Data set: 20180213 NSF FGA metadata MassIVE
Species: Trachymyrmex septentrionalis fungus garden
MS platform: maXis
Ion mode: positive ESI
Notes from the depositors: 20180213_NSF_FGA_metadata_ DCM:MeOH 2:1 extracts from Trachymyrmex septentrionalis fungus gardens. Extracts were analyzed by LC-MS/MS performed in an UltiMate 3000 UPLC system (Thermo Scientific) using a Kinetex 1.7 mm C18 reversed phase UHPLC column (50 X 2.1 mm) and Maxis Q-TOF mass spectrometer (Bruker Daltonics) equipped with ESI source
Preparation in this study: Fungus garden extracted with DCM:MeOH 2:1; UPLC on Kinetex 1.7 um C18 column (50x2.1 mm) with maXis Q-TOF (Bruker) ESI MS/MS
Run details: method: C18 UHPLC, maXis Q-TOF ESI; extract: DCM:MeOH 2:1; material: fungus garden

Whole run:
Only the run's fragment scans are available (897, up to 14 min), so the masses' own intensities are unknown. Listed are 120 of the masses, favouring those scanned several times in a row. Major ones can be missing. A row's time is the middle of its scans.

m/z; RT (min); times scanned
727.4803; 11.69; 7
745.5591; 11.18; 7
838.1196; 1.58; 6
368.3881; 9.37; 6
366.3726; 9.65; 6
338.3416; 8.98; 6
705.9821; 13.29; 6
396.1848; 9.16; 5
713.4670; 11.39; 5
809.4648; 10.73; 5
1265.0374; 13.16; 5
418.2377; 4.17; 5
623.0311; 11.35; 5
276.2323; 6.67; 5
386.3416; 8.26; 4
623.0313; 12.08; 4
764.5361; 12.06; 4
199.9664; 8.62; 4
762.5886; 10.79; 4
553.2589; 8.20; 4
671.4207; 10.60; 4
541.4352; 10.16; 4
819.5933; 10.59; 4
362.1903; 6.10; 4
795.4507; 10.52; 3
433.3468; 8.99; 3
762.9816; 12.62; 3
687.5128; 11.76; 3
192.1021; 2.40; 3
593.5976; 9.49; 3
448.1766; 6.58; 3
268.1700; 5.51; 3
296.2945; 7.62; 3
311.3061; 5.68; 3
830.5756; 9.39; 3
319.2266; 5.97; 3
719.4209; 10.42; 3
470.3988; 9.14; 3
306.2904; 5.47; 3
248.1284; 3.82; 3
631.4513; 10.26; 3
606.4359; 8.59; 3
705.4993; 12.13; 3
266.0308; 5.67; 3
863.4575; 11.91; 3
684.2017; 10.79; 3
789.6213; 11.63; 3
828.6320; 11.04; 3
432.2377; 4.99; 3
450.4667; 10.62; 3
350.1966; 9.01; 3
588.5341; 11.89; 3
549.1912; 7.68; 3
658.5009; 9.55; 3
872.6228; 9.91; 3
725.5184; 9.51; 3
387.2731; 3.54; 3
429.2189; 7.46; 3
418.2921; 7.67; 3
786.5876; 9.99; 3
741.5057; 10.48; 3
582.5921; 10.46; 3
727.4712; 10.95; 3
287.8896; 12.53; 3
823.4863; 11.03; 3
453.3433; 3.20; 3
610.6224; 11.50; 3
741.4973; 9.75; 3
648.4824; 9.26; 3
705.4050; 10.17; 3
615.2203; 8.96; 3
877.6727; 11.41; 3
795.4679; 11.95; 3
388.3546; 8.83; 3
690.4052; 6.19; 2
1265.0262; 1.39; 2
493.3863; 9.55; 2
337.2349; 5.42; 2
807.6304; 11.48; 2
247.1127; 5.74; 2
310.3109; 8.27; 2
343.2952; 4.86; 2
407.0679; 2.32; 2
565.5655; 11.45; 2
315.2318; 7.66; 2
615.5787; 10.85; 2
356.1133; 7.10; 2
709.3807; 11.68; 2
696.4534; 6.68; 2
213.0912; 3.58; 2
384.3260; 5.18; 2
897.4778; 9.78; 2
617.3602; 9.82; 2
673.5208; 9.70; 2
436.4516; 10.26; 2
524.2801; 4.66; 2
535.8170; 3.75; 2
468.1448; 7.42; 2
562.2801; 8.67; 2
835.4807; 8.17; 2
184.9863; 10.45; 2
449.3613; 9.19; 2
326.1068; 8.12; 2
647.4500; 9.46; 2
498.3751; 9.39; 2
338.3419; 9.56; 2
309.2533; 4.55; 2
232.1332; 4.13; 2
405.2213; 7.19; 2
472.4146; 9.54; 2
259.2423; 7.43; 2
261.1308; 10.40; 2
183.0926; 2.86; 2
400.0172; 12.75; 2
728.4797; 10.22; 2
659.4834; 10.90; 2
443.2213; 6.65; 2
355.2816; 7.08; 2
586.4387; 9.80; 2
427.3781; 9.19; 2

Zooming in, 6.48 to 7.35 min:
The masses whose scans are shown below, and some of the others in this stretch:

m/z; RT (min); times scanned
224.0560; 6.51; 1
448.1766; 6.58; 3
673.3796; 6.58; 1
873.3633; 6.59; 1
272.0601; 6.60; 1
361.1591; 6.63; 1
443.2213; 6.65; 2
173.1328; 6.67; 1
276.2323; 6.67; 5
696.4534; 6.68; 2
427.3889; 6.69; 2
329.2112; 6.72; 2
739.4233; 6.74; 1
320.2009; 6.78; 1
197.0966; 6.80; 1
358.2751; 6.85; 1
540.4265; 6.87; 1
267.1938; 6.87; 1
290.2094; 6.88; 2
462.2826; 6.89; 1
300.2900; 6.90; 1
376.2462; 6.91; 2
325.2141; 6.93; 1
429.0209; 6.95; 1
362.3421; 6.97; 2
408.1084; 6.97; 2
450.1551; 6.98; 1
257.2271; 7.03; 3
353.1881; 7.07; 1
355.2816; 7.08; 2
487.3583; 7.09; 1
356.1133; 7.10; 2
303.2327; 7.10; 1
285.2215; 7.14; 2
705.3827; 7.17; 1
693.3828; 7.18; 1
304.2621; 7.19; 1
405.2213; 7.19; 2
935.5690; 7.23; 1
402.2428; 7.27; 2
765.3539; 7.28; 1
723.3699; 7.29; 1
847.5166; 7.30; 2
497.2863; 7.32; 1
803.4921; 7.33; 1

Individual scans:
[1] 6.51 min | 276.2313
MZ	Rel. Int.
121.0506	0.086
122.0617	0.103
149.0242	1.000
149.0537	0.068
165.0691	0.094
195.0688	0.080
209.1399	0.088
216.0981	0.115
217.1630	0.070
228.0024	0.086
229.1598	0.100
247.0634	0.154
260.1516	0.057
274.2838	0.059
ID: Ion formula probably C18H30NO+. A better scan would help confirm this. Much of the strong signal is not assigned to this ion.

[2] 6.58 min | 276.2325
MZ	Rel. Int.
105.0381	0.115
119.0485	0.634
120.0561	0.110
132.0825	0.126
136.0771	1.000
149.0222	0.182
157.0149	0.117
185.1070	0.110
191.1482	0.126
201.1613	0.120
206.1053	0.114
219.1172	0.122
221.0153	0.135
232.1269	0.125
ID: Ion formula probably C18H30NO+.

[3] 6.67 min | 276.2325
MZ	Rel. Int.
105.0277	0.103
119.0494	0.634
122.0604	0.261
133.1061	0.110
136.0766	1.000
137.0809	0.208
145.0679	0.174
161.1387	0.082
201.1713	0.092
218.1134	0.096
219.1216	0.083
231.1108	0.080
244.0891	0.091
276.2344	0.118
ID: Ion C18H30NO+, likely [M+H]+ of C18H29NO; structure open. Confidence 0.76.
Peak formulas, by exact mass:
119.0494 = C8H7O+
122.0604 = C7H8NO+
136.0766 = C8H10NO+
276.2344 = C18H30NO+ (precursor)

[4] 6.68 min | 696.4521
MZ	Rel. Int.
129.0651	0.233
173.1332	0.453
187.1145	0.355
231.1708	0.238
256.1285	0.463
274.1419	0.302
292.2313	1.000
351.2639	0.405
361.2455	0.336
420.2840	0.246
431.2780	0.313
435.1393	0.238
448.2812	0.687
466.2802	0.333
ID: Ion formula probably C35H62N5O9+. Confidence 0.57.
Peak formulas, by exact mass:
129.0651 = C5H9N2O2+
173.1332 = C13H17+
231.1708 = C11H23N2O3+
256.1285 = C11H18N3O4+
274.1419 = C16H20NO3+
292.2313 = C12H30N5O3+
351.2639 = C20H35N2O3+
431.2780 = C26H39O5+
448.2812 = C24H38N3O5+
466.2802 = C25H40NO7+
Ranked candidates for C35H61N5O9 [M+H]+:
Stephensiolide J, CCCCCCCCC=CCCCC(=O)NC1C(=O)NC(CO)C(=O)NC(CO)C(=O)NC(C(C)C)C(=O)NC(C(C)CC)C(=O)OC1C 29%
not listed 71%

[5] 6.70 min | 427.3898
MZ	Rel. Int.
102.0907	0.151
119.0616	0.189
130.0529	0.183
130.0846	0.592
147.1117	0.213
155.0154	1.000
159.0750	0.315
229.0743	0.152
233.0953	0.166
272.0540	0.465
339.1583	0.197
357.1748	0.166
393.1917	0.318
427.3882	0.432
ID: By mass alone: 147.1117 C6H15N2O2+. Formula: undetermined. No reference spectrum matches.

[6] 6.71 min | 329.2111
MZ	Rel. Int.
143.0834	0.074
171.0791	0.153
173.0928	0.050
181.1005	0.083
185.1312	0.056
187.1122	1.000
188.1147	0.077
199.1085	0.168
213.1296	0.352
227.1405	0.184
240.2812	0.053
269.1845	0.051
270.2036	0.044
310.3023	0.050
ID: Ion C21H29O3+, likely [M+H]+ of C21H28O3; structure open. A better scan would help confirm this. Confidence 0.77.
Peak formulas, by exact mass:
171.0791 = C12H11O+
181.1005 = C14H13+
185.1312 = C14H17+
187.1122 = C13H15O+
Ranked candidates for C21H28O3 [M+H]+:
methyl 7-oxodehydroabietate, COC(=O)C1(C)CCCC2(C)c3ccc(C(C)C)cc3C(=O)CC12 26%
COC(=O)C1(C)CCCC2(C)c3cc(O)c(C(C)C)cc3C=CC12 4%
CCC1(C(=O)O)CCCC2(C)c3ccc(C(C)C)cc3C(=O)CC12 4%
not listed 66%

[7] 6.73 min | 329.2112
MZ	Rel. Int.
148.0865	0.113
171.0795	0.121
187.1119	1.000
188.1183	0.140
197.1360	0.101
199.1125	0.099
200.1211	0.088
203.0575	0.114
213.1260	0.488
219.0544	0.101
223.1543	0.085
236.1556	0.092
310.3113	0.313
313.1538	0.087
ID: Ion C21H29O3+, likely [M+H]+ of C21H28O3; structure open. Confidence 0.83.
Peak formulas, by exact mass:
171.0795 = C12H11O+
187.1119 = C13H15O+
199.1125 = C14H15O+
213.1260 = C15H17O+
Ranked candidates for C21H28O3 [M+H]+:
methyl 7-oxodehydroabietate, COC(=O)C1(C)CCCC2(C)c3ccc(C(C)C)cc3C(=O)CC12 29%
COC(=O)C1(C)CCCC2(C)c3cc(O)c(C(C)C)cc3C=CC12 5%
CCC1(C(=O)O)CCCC2(C)c3ccc(C(C)C)cc3C(=O)CC12 4%
not listed 62%

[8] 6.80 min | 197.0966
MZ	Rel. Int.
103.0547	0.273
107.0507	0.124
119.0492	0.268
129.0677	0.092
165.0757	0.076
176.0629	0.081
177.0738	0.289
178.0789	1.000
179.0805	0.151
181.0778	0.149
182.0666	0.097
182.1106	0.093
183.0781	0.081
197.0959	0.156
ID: Neutral losses: C6H6 to 119.0492. By mass alone: 103.0547 C8H7+. Formula: undetermined. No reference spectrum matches.

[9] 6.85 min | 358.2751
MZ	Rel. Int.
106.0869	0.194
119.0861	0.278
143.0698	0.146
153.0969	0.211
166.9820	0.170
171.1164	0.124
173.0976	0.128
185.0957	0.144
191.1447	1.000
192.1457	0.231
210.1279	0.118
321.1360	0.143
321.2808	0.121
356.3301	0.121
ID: Ion formula probably C23H36NO2+. A better scan would help confirm this.

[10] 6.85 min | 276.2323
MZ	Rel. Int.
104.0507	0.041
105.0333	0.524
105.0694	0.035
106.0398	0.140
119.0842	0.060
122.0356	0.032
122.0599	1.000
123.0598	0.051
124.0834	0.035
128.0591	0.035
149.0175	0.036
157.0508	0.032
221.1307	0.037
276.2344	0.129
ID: Ion C18H30NO+, likely [M+H]+ of C18H29NO; structure open. Confidence 0.85. Class: Benzene and substituted derivatives.
Peak formulas, by exact mass:
105.0333 = C7H5O+
119.0842 = C9H11+
122.0599 = C7H8NO+
276.2344 = C18H30NO+ (precursor)

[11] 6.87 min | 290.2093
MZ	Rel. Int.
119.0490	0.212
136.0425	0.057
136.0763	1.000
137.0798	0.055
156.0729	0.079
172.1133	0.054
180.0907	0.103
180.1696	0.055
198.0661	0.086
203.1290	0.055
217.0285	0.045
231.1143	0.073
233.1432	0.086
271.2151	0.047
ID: Tentative formulas, best first: C18H28NO2+, score 0.36. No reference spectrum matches.

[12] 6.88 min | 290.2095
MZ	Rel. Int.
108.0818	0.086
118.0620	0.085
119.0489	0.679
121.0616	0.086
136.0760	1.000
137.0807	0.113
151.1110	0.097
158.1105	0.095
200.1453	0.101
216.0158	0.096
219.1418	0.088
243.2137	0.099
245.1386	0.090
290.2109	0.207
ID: Ion formula probably C18H28NO2+. Confidence 0.64.
Peak formulas, by exact mass:
108.0818 = C7H10N+
119.0489 = C8H7O+
136.0760 = C8H10NO+
151.1110 = C10H15O+
290.2109 = C18H28NO2+ (precursor)

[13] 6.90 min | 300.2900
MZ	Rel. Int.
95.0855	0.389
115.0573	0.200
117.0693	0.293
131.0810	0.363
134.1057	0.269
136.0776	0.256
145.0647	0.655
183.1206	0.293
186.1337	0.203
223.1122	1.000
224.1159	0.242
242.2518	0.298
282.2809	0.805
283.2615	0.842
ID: Ion formula probably C18H38NO2+. Much of the strong signal is not assigned to this ion.

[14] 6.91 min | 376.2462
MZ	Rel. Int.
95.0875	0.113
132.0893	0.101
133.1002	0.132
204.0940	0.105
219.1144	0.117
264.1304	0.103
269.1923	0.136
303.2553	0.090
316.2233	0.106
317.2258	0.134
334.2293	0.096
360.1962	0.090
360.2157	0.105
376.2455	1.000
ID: Ion formula probably C22H34NO4+. A better scan would help confirm this.

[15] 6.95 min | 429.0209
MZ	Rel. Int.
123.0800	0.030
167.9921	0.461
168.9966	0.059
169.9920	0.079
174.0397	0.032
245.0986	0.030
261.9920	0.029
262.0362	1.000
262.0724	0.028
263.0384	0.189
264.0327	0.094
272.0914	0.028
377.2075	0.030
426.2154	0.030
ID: Tentative formulas, best first: C10H15N4O11P2+, score 0.41. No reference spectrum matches.

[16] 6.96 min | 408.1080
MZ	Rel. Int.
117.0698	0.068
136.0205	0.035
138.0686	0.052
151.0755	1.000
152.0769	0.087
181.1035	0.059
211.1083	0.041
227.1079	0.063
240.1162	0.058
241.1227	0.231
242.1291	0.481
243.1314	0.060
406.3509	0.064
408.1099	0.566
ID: By mass alone: 117.0698 C9H9+. Formula: undetermined. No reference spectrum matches.

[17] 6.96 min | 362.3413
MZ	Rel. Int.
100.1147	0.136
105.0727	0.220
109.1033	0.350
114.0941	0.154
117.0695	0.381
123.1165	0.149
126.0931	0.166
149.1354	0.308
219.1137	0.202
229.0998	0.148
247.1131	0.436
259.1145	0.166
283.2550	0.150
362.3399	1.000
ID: By mass alone: 123.1165 C9H15+, 117.0695 C9H9+. Formula: undetermined. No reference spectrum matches.

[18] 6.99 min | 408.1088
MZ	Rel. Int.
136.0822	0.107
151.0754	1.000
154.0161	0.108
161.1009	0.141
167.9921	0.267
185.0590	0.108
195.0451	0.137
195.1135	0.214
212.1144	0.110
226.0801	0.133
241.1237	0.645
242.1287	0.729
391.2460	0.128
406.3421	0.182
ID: Formula: undetermined. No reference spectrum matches.

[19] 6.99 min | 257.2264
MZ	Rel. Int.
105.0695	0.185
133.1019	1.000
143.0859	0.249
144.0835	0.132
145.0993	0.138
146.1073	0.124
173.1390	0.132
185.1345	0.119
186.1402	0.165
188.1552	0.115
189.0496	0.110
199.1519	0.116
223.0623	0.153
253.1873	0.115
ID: Ion formula probably C19H29+. Possibly formed in the source. Confidence 0.76.
Peak formulas, by exact mass:
105.0695 = C8H9+
133.1019 = C10H13+
143.0859 = C11H11+

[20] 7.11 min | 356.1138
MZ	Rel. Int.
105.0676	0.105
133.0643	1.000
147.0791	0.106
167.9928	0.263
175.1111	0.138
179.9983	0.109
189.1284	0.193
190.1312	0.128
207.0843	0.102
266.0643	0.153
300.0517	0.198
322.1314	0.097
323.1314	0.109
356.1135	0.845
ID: Ion formula probably C20H22NOS2+. Confidence 0.53.
Peak formulas, by exact mass:
133.0643 = C9H9O+
147.0791 = C10H11O+
167.9928 = C7H6NS2+
175.1111 = C12H15O+
189.1284 = C13H17O+
207.0843 = C12H15OS+
300.0517 = C16H14NOS2+ loss of C4H8
356.1135 = C20H22NOS2+ (precursor)

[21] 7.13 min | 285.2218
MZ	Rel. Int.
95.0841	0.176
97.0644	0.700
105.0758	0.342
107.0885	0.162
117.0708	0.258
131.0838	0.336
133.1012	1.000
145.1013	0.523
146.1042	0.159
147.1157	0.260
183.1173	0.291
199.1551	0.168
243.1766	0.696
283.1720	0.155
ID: Ion formula probably C20H29O+. Confidence 0.85.
Peak formulas, by exact mass:
95.0841 = C7H11+
97.0644 = C6H9O+
117.0708 = C9H9+
133.1012 = C10H13+
145.1013 = C11H13+
147.1157 = C11H15+
183.1173 = C14H15+
Ranked candidates for C20H28O [M+H]+:
3,4-didehydro retinol, CC(C=CC1=C(C)C=CCC1(C)C)=CC=CC(C)=CCO 9%
CC12CCCC1C1C3CC3C3=CC(=O)CCC3(C)C1CC2 6%
CC(C)c1ccc2c(c1)CCC1C(C)(C)C(=O)CCC21C 4%
not listed 81%

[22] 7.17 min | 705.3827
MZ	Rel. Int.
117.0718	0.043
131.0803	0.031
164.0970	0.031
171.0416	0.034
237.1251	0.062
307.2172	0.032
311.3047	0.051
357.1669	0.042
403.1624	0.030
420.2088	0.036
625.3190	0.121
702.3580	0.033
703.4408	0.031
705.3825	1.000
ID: By mass alone: 131.0803 C5H11N2O2+. Formula: undetermined. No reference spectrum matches.

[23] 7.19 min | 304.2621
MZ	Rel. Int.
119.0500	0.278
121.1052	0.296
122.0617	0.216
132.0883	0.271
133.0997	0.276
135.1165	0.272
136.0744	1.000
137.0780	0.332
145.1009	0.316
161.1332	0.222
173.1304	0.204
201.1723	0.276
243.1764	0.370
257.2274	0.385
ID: Ion formula probably C20H34NO+.

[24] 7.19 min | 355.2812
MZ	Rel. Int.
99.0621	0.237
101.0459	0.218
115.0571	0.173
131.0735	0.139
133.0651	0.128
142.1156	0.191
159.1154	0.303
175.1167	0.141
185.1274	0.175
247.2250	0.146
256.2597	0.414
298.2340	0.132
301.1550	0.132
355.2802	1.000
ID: Ion formula probably C21H39O4+. A better scan would help confirm this.

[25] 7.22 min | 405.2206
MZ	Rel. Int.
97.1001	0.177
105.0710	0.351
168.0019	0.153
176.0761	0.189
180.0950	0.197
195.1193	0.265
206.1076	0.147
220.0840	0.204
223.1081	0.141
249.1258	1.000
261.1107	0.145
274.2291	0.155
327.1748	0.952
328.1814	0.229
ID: Neutral losses: C6H6 to 327.1748. By mass alone: 97.1001 C7H13+. Formula: undetermined. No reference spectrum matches.

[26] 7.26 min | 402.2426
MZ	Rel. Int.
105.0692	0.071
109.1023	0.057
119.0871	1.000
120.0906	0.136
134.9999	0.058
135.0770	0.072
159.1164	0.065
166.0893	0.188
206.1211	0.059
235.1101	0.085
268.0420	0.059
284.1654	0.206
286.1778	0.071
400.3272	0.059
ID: By mass alone: 159.1164 C12H15+, 109.1023 C8H13+. Formula: undetermined. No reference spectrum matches.

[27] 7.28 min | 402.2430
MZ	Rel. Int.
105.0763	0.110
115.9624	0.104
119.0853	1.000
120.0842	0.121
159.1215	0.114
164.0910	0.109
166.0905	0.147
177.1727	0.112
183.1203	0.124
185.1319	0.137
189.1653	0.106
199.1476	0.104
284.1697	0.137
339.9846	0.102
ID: By mass alone: 119.0853 C9H11+. Formula: undetermined. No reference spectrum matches.

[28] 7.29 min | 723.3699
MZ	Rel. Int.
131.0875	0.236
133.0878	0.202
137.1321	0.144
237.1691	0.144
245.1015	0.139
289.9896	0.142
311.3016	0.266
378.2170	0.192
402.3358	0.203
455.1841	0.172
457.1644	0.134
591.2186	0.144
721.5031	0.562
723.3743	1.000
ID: Ion formula probably C36H60KO12+. This ion alone may not settle the call.

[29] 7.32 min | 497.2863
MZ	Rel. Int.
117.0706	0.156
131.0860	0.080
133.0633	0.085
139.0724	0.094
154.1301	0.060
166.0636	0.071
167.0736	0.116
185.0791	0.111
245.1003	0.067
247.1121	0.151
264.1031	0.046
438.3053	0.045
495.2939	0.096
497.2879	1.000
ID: Ion formula probably C28H42NaO6+. This ion alone may not settle the call. Confidence 0.78.
Peak formulas, by exact mass:
117.0706 = C9H9+
131.0860 = C10H11+
139.0724 = C6H12NaO2+
247.1121 = C18H15O+
497.2879 = C28H42NaO6+ (precursor)

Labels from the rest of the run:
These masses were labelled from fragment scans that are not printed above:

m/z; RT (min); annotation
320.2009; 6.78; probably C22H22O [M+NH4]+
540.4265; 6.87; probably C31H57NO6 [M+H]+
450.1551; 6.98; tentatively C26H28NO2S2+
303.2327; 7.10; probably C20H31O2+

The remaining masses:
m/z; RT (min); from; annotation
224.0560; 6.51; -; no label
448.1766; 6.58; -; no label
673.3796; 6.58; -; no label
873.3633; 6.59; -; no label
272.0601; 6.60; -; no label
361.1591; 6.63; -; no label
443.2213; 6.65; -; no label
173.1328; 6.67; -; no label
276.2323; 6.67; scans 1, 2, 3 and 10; probably C18H29NO [M+H]+
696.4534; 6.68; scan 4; tentatively C35H62N5O9+
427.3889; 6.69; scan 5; no label
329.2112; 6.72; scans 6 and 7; probably C21H28O3 [M+H]+
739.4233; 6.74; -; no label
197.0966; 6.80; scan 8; no label
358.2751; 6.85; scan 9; tentatively C23H36NO2+
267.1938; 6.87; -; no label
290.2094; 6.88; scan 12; tentatively C18H28NO2+
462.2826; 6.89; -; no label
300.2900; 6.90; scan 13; tentatively C18H38NO2+ (the spectrum may be mixed)
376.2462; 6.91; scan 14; tentatively C22H34NO4+
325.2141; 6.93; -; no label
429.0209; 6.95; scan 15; no label
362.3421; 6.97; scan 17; no label
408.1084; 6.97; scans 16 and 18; no label
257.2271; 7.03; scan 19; tentatively C19H29+
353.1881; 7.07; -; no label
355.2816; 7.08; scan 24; tentatively C21H39O4+
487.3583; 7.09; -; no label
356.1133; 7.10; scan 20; tentatively C20H22NOS2+
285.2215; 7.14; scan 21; tentatively C20H29O+
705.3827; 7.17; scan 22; no label
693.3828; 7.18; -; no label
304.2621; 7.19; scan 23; tentatively C20H34NO+
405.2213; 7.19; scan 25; no label
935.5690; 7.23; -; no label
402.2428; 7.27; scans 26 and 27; no label
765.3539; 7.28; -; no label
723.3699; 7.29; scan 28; tentatively C36H60KO12+
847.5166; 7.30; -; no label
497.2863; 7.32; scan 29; tentatively C28H42NaO6+
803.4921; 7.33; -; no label